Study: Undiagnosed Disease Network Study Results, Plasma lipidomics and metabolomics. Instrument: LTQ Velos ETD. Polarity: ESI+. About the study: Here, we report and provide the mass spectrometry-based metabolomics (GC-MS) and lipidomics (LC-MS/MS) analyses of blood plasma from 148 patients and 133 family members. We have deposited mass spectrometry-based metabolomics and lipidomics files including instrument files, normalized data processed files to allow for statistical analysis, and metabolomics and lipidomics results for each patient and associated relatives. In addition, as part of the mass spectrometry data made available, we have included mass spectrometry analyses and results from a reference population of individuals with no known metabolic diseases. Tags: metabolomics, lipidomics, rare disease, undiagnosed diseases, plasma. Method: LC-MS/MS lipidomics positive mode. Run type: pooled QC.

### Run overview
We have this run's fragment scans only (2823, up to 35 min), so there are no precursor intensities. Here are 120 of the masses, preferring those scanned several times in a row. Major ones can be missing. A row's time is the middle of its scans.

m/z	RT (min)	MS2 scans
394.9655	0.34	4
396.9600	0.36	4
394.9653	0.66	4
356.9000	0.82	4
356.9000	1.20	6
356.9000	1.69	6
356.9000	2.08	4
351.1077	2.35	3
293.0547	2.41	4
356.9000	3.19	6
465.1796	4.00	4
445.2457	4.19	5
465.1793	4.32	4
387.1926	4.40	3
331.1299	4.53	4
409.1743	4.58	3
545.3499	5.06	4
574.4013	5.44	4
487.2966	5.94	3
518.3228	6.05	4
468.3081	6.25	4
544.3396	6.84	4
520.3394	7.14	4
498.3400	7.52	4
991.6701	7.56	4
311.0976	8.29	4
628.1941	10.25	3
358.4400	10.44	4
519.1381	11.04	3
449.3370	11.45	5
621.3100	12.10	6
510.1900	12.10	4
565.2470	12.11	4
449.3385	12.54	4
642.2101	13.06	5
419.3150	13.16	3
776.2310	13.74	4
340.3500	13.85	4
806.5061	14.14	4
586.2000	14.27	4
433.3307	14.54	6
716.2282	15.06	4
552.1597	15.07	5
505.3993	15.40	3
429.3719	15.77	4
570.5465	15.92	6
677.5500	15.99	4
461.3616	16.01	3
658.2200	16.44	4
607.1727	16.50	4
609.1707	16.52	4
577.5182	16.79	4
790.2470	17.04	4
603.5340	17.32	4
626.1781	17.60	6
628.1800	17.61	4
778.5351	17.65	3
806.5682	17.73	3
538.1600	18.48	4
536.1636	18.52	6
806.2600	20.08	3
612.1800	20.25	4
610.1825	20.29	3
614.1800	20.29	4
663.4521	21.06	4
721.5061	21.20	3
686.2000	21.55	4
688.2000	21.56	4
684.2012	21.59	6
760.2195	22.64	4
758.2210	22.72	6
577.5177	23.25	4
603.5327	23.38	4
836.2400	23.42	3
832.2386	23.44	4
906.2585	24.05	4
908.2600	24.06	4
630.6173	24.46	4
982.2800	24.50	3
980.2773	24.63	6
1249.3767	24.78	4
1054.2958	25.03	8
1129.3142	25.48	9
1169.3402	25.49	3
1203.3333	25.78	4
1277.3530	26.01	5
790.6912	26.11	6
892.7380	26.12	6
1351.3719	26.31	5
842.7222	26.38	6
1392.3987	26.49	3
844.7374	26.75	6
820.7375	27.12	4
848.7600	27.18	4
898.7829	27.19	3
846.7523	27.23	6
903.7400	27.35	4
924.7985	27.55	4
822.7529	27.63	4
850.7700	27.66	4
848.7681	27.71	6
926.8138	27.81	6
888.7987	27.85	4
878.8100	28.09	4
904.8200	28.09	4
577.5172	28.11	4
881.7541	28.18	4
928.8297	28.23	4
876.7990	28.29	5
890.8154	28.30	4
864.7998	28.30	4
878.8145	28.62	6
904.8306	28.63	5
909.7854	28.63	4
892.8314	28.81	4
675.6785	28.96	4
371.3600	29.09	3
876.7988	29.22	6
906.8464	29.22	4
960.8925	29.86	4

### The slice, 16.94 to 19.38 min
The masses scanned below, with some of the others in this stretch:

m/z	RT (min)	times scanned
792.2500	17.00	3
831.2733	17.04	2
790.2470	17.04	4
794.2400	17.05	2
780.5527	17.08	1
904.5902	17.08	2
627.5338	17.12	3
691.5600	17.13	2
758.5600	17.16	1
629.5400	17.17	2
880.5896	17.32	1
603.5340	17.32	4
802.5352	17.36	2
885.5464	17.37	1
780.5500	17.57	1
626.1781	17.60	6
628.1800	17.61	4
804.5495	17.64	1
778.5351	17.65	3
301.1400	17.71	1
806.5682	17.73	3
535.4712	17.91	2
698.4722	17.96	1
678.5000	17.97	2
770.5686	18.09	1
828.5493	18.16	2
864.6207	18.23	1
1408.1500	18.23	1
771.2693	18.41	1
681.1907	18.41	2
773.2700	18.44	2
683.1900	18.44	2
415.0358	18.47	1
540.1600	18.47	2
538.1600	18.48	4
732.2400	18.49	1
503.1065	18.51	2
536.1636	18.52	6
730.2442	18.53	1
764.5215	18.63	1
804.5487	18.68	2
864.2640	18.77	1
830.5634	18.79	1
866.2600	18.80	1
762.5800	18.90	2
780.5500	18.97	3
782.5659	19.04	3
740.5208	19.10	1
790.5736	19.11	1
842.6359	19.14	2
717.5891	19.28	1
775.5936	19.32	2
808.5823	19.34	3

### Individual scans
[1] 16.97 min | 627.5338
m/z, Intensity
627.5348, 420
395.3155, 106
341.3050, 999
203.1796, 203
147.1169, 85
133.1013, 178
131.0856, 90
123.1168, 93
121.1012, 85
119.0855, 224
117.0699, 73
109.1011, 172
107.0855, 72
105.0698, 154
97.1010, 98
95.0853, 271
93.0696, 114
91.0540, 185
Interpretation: Best ion formula, uncertain: C41H71O4+.
Peak formulas, by exact mass:
  m/z 627.5348 precursor
  m/z 395.3155 C24H43O4+
  m/z 341.3050 C21H41O3+
  m/z 203.1796 C15H23+
  m/z 147.1169 C11H15+
  m/z 133.1013 C10H13+
  m/z 131.0856 C10H11+
  m/z 123.1168 C9H15+
  m/z 121.1012 C9H13+
  m/z 119.0855 C9H11+
  m/z 117.0699 C9H9+
  m/z 109.1011 C8H13+
  m/z 107.0855 C8H11+
  m/z 105.0698 C8H9+
  m/z 97.1010 C7H13+
  m/z 95.0853 C7H11+
  m/z 93.0696 C7H9+
  m/z 91.0540 C7H7+

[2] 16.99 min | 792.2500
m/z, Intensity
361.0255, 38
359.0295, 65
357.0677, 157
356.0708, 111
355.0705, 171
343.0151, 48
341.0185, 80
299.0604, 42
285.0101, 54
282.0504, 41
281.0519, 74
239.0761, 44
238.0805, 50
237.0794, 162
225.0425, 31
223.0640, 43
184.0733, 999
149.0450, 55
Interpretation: Likely siloxane background ion. This scan alone may not settle the call.

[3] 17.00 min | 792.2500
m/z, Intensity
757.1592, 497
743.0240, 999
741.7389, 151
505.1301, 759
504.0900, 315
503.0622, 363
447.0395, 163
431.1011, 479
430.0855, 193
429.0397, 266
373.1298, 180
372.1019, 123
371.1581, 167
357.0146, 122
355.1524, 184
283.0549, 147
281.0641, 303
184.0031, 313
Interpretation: Likely siloxane background ion. This scan alone may not settle the call.

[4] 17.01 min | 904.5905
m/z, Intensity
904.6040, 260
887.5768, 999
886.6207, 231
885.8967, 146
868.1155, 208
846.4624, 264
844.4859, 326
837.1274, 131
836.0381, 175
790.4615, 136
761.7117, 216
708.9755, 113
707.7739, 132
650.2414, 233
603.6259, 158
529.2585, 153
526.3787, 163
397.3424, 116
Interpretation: Best ion formula, uncertain: C47H87NO13P+. This scan alone may not settle the call.

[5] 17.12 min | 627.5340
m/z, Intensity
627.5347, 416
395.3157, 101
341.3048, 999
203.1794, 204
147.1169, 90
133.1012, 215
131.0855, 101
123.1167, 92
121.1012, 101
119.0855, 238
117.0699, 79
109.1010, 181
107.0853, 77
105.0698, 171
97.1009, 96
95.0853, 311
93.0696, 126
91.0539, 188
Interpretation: Best ion formula, uncertain: C41H71O4+.
Peak formulas, by exact mass:
  m/z 627.5347 precursor
  m/z 395.3157 C24H43O4+
  m/z 341.3048 C21H41O3+
  m/z 203.1794 C15H23+
  m/z 147.1169 C11H15+
  m/z 133.1012 C10H13+
  m/z 131.0855 C10H11+
  m/z 123.1167 C9H15+
  m/z 121.1012 C9H13+
  m/z 119.0855 C9H11+
  m/z 117.0699 C9H9+
  m/z 109.1010 C8H13+
  m/z 107.0853 C8H11+
  m/z 105.0698 C8H9+
  m/z 97.1009 C7H13+
  m/z 95.0853 C7H11+
  m/z 93.0696 C7H9+
  m/z 91.0539 C7H7+

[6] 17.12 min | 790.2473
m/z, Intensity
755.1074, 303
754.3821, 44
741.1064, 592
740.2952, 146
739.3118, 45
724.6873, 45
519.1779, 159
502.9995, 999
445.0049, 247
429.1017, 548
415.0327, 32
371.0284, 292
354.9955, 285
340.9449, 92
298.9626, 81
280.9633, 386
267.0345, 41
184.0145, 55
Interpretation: Likely siloxane background ion. This scan alone may not settle the call.

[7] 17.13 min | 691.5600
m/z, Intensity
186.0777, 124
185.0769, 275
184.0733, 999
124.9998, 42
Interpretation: Likely inorganic or metal-containing ion. This scan alone may not settle the call.

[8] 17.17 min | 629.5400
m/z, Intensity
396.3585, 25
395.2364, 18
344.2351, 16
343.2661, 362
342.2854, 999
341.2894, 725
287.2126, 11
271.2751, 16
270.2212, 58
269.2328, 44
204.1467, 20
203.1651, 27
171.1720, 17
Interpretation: Best ion formula, uncertain: C41H71O4+. The selected precursor is its M+2 isotope peak.

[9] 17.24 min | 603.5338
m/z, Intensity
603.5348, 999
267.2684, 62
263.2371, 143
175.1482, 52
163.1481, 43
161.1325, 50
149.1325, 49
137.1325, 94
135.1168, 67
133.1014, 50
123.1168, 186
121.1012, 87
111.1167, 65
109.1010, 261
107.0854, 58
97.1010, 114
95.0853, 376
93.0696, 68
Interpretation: C39H71O4+; most likely C39H72O5 as [M+H-H2O]+. No structure assigned. Class: Glycerolipids.
Peak formulas, by exact mass:
  m/z 603.5348 precursor
  m/z 267.2684 C18H35O+
  m/z 263.2371 C18H31O+
  m/z 175.1482 C13H19+
  m/z 163.1481 C12H19+
  m/z 161.1325 C12H17+
  m/z 149.1325 C11H17+
  m/z 137.1325 C10H17+
  m/z 135.1168 C10H15+
  m/z 133.1014 C10H13+
  m/z 123.1168 C9H15+
  m/z 121.1012 C9H13+
  m/z 111.1167 C8H15+
  m/z 109.1010 C8H13+
  m/z 107.0854 C8H11+
  m/z 97.1010 C7H13+
  m/z 95.0853 C7H11+
  m/z 93.0696 C7H9+

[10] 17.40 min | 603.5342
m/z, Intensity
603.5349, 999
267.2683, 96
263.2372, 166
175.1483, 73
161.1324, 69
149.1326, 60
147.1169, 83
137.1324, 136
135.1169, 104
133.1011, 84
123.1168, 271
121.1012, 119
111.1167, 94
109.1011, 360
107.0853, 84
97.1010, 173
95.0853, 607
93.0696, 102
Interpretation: C39H71O4+; most likely C39H72O5 as [M+H-H2O]+. No structure assigned.
Peak formulas, by exact mass:
  m/z 603.5349 precursor
  m/z 267.2683 C18H35O+
  m/z 263.2372 C18H31O+
  m/z 175.1483 C13H19+
  m/z 161.1324 C12H17+
  m/z 149.1326 C11H17+
  m/z 147.1169 C11H15+
  m/z 137.1324 C10H17+
  m/z 135.1169 C10H15+
  m/z 133.1011 C10H13+
  m/z 123.1168 C9H15+
  m/z 121.1012 C9H13+
  m/z 111.1167 C8H15+
  m/z 109.1011 C8H13+
  m/z 107.0853 C8H11+
  m/z 97.1010 C7H13+
  m/z 95.0853 C7H11+
  m/z 93.0696 C7H9+

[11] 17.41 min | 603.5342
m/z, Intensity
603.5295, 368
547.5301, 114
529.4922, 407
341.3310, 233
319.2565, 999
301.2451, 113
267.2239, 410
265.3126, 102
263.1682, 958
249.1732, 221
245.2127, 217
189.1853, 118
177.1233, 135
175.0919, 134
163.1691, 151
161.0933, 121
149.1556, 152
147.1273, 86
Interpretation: Best ion formula, uncertain: C39H71O4+. Some main peaks are unassigned, so the spectrum may be mixed.

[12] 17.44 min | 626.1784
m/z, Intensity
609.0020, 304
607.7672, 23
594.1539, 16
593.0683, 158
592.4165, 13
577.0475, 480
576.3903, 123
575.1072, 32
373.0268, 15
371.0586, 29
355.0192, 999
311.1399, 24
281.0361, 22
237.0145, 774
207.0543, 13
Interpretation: Likely siloxane background ion. This scan alone may not settle the call.

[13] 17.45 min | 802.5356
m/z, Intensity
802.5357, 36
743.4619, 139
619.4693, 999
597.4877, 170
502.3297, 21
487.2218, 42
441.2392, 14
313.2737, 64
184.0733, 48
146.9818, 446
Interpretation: C44H78NNaO8P+; most likely C44H78NO8P as [M+Na]+. No structure assigned. Class: Glycerophospholipids.
Peak formulas, by exact mass:
  m/z 802.5357 precursor
  m/z 743.4619 C41H69NaO8P+ (loss of C3H9N)
  m/z 597.4877 C39H65O4+
  m/z 487.2218 C25H37NaO6P+
  m/z 313.2737 C19H37O3+
  m/z 146.9818 C2H5NaO4P+

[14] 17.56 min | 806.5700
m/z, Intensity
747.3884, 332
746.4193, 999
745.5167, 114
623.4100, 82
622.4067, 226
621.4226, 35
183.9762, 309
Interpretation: Best ion formula, uncertain: C46H81NO8P+. This scan alone may not settle the call. Some main peaks are unassigned, so the spectrum may be mixed.

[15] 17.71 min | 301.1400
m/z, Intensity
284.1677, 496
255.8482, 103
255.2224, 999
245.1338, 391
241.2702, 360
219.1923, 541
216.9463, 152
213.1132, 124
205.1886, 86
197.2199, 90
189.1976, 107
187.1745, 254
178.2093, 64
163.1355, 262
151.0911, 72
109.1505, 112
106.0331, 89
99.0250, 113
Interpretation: The ion is C16H22NaO4+. Another ion of the same compound would help confirm this. Some main peaks are unassigned, so the spectrum may be mixed.

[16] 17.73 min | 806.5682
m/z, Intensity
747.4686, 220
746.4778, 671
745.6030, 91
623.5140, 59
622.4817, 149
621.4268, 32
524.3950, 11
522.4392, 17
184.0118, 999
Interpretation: Best ion formula, uncertain: C46H81NO8P+.

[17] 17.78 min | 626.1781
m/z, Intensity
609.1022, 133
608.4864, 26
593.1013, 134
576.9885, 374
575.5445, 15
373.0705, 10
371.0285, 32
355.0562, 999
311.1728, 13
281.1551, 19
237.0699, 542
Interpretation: Likely siloxane background ion. This scan alone may not settle the call.

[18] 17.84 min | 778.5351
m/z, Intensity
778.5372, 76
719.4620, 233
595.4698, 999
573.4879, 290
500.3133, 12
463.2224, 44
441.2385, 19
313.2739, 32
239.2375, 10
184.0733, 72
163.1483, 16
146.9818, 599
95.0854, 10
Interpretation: Best ion formula, uncertain: C42H78NNaO8P+.
Peak formulas, by exact mass:
  m/z 778.5372 precursor
  m/z 719.4620 C39H69NaO8P+ (loss of C3H9N)
  m/z 573.4879 C37H65O4+
  m/z 463.2224 C23H37NaO6P+
  m/z 146.9818 C2H5NaO4P+

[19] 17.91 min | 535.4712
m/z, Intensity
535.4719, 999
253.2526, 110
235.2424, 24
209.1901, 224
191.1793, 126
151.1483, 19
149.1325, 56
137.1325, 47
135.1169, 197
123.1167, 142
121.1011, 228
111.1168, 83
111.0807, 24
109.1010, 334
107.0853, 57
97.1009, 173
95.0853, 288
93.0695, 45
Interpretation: The ion is C34H63O4+. Class: Glycerolipids.
Peak formulas, by exact mass:
  m/z 535.4719 precursor
  m/z 253.2526 C17H33O+
  m/z 235.2424 C17H31+
  m/z 209.1901 C14H25O+
  m/z 191.1793 C14H23+
  m/z 151.1483 C11H19+
  m/z 149.1325 C11H17+
  m/z 137.1325 C10H17+
  m/z 135.1169 C10H15+
  m/z 123.1167 C9H15+
  m/z 121.1011 C9H13+
  m/z 111.1168 C8H15+
  m/z 111.0807 C7H11O+
  m/z 109.1010 C8H13+
  m/z 107.0853 C8H11+
  m/z 97.1009 C7H13+
  m/z 95.0853 C7H11+
  m/z 93.0695 C7H9+

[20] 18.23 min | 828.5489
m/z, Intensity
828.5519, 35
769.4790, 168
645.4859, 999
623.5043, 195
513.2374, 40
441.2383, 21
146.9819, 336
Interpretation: C46H80NNaO8P+; most likely C46H80NO8P as [M+Na]+. No structure assigned. Class: Glycerophospholipids.
Peak formulas, by exact mass:
  m/z 828.5519 precursor
  m/z 769.4790 C43H71NaO8P+ (loss of C3H9N)
  m/z 623.5043 C41H67O4+
  m/z 146.9819 C2H5NaO4P+

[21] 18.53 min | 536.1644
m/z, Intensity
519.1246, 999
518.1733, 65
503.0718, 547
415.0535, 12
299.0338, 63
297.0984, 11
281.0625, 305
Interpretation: Likely siloxane background ion. This scan alone may not settle the call.

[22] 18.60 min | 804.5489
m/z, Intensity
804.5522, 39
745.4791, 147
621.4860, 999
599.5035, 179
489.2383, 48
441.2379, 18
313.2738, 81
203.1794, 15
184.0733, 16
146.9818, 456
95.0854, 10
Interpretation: C44H80NNaO8P+; most likely C44H80NO8P as [M+Na]+. No structure assigned.
Peak formulas, by exact mass:
  m/z 804.5522 precursor
  m/z 745.4791 C41H71NaO8P+ (loss of C3H9N)
  m/z 599.5035 C39H67O4+
  m/z 489.2383 C25H39NaO6P+
  m/z 313.2738 C19H37O3+
  m/z 146.9818 C2H5NaO4P+

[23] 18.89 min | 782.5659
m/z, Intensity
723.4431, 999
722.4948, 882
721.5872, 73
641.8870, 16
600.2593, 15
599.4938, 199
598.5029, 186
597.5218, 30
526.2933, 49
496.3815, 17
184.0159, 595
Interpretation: Best ion formula, uncertain: C44H81NO8P+. This scan alone may not settle the call.

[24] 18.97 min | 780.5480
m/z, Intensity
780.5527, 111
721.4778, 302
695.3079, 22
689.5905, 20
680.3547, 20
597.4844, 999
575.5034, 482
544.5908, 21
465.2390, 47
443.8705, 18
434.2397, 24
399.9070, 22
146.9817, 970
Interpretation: C42H80NNaO8P+; most likely C42H80NO8P as [M+Na]+. No structure assigned.
Peak formulas, by exact mass:
  m/z 780.5527 precursor
  m/z 721.4778 C39H71NaO8P+ (loss of C3H9N)
  m/z 575.5034 C37H67O4+
  m/z 465.2390 C23H39NaO6P+
  m/z 146.9817 C2H5NaO4P+

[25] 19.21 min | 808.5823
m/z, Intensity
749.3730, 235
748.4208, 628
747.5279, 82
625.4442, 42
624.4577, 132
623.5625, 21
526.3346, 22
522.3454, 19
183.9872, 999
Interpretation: The ion is C46H83NO8P+. This scan alone may not settle the call.

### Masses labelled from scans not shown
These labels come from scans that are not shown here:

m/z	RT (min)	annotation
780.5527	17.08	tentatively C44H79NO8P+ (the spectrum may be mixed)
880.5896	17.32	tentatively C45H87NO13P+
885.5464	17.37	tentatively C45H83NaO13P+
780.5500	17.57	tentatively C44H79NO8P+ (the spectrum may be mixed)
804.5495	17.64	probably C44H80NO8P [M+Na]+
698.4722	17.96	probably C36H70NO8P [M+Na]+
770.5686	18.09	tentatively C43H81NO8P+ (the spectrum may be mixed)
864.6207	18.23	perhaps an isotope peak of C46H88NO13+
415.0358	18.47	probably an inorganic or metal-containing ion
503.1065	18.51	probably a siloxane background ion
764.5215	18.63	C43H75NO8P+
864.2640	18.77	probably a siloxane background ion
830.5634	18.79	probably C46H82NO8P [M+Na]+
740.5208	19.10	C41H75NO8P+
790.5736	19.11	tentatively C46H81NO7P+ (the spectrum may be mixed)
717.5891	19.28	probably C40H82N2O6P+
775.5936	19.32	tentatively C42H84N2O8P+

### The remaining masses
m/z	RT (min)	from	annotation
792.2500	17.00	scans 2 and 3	probably a siloxane background ion
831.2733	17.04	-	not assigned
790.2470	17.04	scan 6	probably a siloxane background ion
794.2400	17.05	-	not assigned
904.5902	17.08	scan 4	tentatively C47H87NO13P+
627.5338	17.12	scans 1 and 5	tentatively C41H71O4+
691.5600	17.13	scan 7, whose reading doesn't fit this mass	not assigned
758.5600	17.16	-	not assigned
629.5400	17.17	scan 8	perhaps an isotope peak of C41H71O4+
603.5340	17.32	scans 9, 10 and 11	probably C39H72O5 [M+H-H2O]+
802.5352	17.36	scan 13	probably C44H78NO8P [M+Na]+
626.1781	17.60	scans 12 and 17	probably a siloxane background ion
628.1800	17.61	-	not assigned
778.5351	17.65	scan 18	tentatively C42H78NNaO8P+
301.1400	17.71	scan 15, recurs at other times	probably C16H22NaO4+ (the spectrum may be mixed) (perhaps background, or a peak's tail)
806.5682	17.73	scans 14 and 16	tentatively C46H81NO8P+ (the spectrum may be mixed)
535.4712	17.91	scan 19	C34H63O4+
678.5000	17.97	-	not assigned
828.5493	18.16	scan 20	probably C46H80NO8P [M+Na]+
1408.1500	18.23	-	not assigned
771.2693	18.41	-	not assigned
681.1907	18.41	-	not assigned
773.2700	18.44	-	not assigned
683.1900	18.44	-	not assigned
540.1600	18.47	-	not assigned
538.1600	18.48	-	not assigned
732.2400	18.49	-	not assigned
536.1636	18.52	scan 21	probably a siloxane background ion
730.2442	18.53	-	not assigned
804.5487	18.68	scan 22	probably C44H80NO8P [M+Na]+
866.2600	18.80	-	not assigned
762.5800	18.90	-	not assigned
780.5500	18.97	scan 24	probably C42H80NO8P [M+Na]+
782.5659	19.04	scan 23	tentatively C44H81NO8P+
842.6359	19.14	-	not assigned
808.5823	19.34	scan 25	probably C46H83NO8P+